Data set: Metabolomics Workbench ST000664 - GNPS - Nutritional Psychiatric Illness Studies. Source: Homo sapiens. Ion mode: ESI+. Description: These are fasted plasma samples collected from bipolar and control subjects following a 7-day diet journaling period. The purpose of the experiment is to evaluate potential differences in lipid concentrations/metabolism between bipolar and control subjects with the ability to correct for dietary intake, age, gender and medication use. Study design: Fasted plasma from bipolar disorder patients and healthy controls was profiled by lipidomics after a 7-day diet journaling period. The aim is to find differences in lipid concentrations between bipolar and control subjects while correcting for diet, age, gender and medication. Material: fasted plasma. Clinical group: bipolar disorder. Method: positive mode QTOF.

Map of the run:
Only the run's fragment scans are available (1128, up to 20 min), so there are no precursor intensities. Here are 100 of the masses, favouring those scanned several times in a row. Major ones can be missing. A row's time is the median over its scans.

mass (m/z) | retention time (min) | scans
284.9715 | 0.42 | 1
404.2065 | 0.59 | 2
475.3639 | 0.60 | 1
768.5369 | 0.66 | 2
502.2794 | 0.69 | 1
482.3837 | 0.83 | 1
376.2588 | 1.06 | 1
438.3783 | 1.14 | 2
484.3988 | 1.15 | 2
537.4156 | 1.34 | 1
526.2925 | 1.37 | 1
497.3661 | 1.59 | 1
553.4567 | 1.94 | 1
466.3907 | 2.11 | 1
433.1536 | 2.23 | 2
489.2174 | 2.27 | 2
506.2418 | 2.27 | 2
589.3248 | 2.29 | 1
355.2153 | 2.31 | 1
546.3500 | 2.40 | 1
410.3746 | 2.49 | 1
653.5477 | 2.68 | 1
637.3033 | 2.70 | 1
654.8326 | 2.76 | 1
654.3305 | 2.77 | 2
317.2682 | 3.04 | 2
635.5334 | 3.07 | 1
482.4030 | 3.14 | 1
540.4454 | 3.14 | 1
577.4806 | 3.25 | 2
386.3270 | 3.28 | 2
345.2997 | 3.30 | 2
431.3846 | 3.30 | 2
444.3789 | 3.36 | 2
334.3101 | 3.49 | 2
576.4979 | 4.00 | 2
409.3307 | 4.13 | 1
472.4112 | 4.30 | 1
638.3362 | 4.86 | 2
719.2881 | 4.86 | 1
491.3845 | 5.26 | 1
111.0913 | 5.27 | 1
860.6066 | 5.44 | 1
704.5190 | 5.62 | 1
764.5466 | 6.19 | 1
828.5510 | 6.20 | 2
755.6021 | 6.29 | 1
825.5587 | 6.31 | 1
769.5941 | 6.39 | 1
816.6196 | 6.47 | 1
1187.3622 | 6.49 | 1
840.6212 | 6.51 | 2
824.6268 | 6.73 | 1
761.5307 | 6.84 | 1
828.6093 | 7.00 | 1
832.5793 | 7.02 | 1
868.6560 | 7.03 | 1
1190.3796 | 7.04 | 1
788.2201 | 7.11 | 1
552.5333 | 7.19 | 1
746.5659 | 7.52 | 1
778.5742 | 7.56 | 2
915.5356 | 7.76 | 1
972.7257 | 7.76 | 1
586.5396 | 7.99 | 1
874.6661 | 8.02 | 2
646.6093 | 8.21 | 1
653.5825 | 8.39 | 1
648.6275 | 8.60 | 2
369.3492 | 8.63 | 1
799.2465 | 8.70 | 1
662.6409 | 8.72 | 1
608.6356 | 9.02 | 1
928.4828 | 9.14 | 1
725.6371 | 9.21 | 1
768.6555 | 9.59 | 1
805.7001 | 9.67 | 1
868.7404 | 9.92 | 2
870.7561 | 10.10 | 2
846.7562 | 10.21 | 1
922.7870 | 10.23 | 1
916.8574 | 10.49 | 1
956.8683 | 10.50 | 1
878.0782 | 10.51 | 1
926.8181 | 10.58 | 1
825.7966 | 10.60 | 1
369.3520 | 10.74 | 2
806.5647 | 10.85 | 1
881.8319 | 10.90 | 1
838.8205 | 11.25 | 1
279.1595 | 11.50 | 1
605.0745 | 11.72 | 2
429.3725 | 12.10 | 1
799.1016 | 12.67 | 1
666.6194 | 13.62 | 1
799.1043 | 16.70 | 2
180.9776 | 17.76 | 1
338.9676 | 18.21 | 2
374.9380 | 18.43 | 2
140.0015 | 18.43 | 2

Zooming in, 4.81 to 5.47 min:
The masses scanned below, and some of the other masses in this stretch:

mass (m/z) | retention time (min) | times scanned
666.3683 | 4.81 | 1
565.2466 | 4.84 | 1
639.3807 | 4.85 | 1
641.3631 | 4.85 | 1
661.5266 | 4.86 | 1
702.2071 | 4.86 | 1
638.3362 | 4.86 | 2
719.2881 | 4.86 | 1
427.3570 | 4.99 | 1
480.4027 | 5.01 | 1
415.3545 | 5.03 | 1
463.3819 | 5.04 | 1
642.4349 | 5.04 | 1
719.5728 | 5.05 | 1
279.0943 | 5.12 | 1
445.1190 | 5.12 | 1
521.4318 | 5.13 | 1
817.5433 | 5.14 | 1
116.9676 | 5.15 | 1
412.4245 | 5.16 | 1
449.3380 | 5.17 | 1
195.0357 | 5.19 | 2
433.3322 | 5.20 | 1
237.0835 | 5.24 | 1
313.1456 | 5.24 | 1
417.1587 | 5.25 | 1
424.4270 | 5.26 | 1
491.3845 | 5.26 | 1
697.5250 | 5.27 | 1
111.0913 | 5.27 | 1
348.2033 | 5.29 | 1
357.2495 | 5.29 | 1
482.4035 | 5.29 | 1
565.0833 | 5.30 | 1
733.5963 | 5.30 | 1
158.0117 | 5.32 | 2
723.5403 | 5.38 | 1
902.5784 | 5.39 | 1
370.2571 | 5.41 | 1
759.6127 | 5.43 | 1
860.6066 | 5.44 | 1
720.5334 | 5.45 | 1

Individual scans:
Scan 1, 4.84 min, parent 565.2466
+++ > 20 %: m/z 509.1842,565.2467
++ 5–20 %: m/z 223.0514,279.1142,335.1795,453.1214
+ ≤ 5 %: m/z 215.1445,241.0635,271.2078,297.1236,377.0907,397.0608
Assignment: Tentative composition C29H43O7P2+.
Fragment ions:
m/z 565.2467 C29H43O7P2+ precursor
m/z 509.1842 C25H35O7P2+
m/z 453.1214 C21H27O7P2+
m/z 397.0608 C17H19O7P2+
m/z 271.2078 C19H27O+
m/z 215.1445 C15H19O+

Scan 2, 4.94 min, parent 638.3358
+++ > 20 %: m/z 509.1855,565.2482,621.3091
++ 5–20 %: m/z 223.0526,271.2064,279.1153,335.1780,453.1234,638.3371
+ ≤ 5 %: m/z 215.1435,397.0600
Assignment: Tentative composition C33H54NO7P2+.
Ranked candidates for C33H50O7P2 [M+NH4]+:
CC(C)(C)c1ccc(OP2OCC3(CO2)COP(=O)(Oc2ccc(C(C)(C)C)cc2C(C)(C)C)OC3)c(C(C)(C)C)c1: 0.39
not listed: 0.61
Fragment ions:
m/z 638.3371 C33H54NO7P2+ precursor
m/z 621.3091 C33H51O7P2+
m/z 565.2482 C29H43O7P2+
m/z 509.1855 C25H35O7P2+
m/z 453.1234 C21H27O7P2+
m/z 271.2064 C19H27O+

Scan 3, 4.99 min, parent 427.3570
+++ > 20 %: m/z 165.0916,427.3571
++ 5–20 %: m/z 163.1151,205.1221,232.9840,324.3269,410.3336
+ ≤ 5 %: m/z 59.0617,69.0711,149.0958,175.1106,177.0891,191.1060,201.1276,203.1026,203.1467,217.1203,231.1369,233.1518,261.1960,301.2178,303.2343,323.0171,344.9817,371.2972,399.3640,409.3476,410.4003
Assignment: Tentative composition C29H47O2+. Likely class: Prenol lipids.
Ranked candidates for C29H46O2 [M+H]+:
CC(C)=CCCC(C)=CCCC(C)CCCC1(C)CCc2c(C)c(O)c(C)c(C)c2O1: 0.47
C=CC(C(C)CCC=C(C)CCCC(C)C)C1(C)CCc2c(C)c(O)c(C)c(C)c2O1: 0.04
not listed: 0.49
Fragment ions:
m/z 427.3571 C29H47O2+ precursor
m/z 409.3476 C29H45O+
m/z 399.3640 C28H47O+
m/z 371.2972 C25H39O2+
m/z 303.2343 C20H31O2+
m/z 301.2178 C20H29O2+
m/z 231.1369 C15H19O2+
m/z 205.1221 C13H17O2+
m/z 201.1276 C14H17O+
m/z 191.1060 C12H15O2+
m/z 175.1106 C12H15O+
m/z 165.0916 C10H13O2+
m/z 149.0958 C10H13O+
m/z 69.0711 C5H9+

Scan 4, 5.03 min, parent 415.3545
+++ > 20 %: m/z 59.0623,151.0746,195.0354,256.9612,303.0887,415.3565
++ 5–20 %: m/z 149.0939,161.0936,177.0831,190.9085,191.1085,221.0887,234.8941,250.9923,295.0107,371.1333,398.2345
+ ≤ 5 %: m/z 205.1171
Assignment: The ion is C28H47O2+. A better scan would help confirm this.

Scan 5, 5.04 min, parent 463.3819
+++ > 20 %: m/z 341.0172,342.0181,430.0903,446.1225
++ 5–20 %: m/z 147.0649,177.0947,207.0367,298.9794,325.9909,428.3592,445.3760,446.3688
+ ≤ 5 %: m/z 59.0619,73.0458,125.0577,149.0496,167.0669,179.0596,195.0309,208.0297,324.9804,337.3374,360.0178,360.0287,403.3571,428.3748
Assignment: Tentative composition C29H51O4+. A better scan would help confirm this. Some main peaks are unassigned, so the spectrum may be mixed.

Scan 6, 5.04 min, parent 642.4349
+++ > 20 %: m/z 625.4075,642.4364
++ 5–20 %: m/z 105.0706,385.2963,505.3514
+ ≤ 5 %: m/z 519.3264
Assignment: Tentative composition C38H60NO7+.
Ranked candidates for C38H56O7 [M+NH4]+:
CCCCCCCCCCCCCCCC(=O)OCC(O)C1OC(c2ccc(C)cc2)OC2COC(c3ccc(C)cc3)OC21 (in silico): 0.10
not listed: 0.90
Fragment ions:
m/z 642.4364 C38H60NO7+ precursor
m/z 625.4075 C38H57O7+
m/z 505.3514 C30H49O6+
m/z 385.2963 C22H41O5+
m/z 105.0706 C8H9+

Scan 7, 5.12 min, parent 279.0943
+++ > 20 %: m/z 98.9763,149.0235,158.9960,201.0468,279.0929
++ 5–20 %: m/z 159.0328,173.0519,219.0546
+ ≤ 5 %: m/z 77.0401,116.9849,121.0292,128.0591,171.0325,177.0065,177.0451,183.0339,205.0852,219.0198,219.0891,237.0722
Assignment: [M+H]+ of C18H15OP: Triphenylphosphine oxide, O=P(c1ccccc1)(c1ccccc1)c1ccccc1, or an isomer much like it.

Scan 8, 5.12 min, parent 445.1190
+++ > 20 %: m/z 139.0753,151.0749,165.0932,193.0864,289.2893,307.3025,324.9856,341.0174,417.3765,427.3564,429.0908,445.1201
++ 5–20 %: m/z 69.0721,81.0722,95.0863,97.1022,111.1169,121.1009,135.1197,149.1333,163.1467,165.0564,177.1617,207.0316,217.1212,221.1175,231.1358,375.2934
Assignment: Small ions: 149.1333 C11H17+, 111.1169 C8H15+, 97.1022 C7H13+, 95.0863 C7H11+. No formula scored well. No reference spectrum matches.

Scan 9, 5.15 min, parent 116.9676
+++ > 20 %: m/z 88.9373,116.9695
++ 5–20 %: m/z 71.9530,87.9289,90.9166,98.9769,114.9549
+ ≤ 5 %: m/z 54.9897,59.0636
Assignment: Likely inorganic or metal-containing ion.

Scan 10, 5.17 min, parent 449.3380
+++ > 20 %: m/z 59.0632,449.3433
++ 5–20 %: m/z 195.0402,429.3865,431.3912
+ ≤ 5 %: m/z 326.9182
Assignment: Tentative composition C29H46NaO2+. Another ion of the same compound would help confirm this.

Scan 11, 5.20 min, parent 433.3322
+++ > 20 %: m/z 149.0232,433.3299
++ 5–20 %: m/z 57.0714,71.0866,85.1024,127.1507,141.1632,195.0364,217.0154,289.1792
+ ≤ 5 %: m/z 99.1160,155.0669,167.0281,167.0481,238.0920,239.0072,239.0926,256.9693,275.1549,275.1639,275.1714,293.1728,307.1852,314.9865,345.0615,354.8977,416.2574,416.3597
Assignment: C27H45O4+; most likely C27H44O4 as [M+H]+. No structure assigned. Likely class: Benzene and substituted derivatives.
Fragment ions:
m/z 433.3299 C27H45O4+ precursor
m/z 293.1728 C17H25O4+
m/z 289.1792 C18H25O3+
m/z 275.1639 C17H23O3+
m/z 149.0232 C8H5O3+
m/z 141.1632 C10H21+
m/z 99.1160 C7H15+
m/z 85.1024 C6H13+
m/z 71.0866 C5H11+

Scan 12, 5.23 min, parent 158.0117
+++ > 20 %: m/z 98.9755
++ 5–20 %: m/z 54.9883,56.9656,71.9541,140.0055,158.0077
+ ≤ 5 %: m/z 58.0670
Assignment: Likely inorganic or metal-containing ion.

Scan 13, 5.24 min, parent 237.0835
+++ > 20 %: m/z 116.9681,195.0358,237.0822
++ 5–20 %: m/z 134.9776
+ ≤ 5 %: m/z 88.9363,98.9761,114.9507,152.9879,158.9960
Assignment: Likely inorganic or metal-containing ion.

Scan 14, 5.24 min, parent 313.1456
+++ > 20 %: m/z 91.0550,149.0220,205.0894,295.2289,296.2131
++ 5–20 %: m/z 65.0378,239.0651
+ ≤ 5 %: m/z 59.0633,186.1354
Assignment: The ion is C19H21O4+. A better scan would help confirm this.

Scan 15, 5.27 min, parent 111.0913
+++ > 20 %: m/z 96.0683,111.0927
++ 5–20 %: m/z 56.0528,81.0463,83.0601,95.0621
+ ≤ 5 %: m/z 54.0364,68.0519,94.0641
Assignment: The ion is C6H11N2+.

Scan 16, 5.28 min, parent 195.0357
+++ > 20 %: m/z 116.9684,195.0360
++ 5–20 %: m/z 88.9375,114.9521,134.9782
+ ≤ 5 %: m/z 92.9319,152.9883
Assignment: Likely inorganic or metal-containing ion.

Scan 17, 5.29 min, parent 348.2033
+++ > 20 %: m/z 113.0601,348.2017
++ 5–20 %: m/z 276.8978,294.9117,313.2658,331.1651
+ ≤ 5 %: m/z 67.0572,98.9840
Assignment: Tentatively Tetraethylene glycol dimethacrylate, C=C(C)C(=O)OCCOCCOCCOCCOC(=O)C(=C)C or a related isomer (C16H26O7, [M+NH4]+).
Ranked candidates for C16H26O7 [M+NH4]+:
Tetraethylene glycol dimethacrylate, C=C(C)C(=O)OCCOCCOCCOCCOC(=O)C(=C)C: 0.41
not listed: 0.59
Fragment ions:
m/z 348.2017 C16H30NO7+ precursor
m/z 113.0601 C6H9O2+

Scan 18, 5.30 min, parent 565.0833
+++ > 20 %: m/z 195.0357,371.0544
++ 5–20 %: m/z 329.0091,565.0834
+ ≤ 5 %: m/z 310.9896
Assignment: Formula candidates: C16H27N2O16P2+ 0.20. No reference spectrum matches.

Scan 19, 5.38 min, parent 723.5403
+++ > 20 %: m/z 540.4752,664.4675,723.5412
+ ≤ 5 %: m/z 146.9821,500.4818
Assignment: Tentatively the lipid SM 34:2;O2 (C39H77N2O6P, [M+Na]+).
Fragment ions:
m/z 723.5412 C39H77N2NaO6P+ precursor
m/z 664.4675 C36H68NNaO6P+

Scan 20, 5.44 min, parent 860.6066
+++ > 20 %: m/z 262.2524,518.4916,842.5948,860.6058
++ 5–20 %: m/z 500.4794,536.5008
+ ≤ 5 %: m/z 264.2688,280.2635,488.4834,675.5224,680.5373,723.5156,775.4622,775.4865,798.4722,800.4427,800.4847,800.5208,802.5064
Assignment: Tentatively the lipid Hex2Cer 34:2;O2 (C46H85NO13, [M+H]+).
Fragment ions:
m/z 860.6058 C46H86NO13+ precursor
m/z 842.5948 C46H84NO12+
m/z 536.5008 C34H66NO3+
m/z 518.4916 C34H64NO2+
m/z 264.2688 C18H34N+
m/z 262.2524 C18H32N+

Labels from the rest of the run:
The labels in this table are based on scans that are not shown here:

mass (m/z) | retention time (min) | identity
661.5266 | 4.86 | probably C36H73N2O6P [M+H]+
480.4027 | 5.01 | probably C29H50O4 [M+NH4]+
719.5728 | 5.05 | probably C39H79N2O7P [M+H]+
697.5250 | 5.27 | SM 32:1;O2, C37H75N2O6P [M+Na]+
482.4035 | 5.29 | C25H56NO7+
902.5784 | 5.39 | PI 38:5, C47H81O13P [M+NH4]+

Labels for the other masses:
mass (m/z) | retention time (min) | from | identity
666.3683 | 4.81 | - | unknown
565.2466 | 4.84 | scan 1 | tentatively C29H43O7P2+
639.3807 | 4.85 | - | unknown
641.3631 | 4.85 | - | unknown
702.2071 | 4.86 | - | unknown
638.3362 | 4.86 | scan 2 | tentatively C33H54NO7P2+
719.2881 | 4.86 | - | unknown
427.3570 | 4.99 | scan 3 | tentatively C29H47O2+
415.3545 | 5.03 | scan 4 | probably C28H47O2+
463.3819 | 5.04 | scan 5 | tentatively C29H51O4+ (the spectrum may be mixed)
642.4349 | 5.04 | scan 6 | tentatively C38H60NO7+
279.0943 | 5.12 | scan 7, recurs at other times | likely Triphenylphosphine oxide or an isomer, C18H15OP [M+H]+, usually a lab contaminant (perhaps background, or a peak's tail)
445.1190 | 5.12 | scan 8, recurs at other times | unknown (perhaps background, or a peak's tail)
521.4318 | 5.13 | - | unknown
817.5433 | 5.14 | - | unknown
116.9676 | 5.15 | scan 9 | probably an inorganic or metal-containing ion
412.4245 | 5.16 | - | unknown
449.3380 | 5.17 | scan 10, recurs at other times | tentatively C29H46NaO2+ (perhaps background, or a peak's tail)
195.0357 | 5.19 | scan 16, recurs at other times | probably an inorganic or metal-containing ion (perhaps background, or a peak's tail)
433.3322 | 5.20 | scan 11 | probably C27H44O4 [M+H]+
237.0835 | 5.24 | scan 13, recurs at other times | probably an inorganic or metal-containing ion (perhaps background, or a peak's tail)
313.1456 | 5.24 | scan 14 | probably C19H21O4+
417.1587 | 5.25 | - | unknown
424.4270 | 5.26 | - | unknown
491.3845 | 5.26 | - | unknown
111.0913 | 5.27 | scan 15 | probably C6H11N2+
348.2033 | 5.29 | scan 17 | tentatively Tetraethylene glycol dimethacrylate or an isomer, C16H26O7 [M+NH4]+, usually a lab contaminant
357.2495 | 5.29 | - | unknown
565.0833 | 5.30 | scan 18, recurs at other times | unknown (perhaps background, or a peak's tail)
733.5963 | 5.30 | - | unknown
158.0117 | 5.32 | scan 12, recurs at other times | probably an inorganic or metal-containing ion (perhaps background, or a peak's tail)
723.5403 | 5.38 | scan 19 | tentatively SM 34:2;O2, C39H77N2O6P [M+Na]+
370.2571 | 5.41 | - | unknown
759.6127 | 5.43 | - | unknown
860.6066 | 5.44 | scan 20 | tentatively Hex2Cer 34:2;O2, C46H85NO13 [M+H]+
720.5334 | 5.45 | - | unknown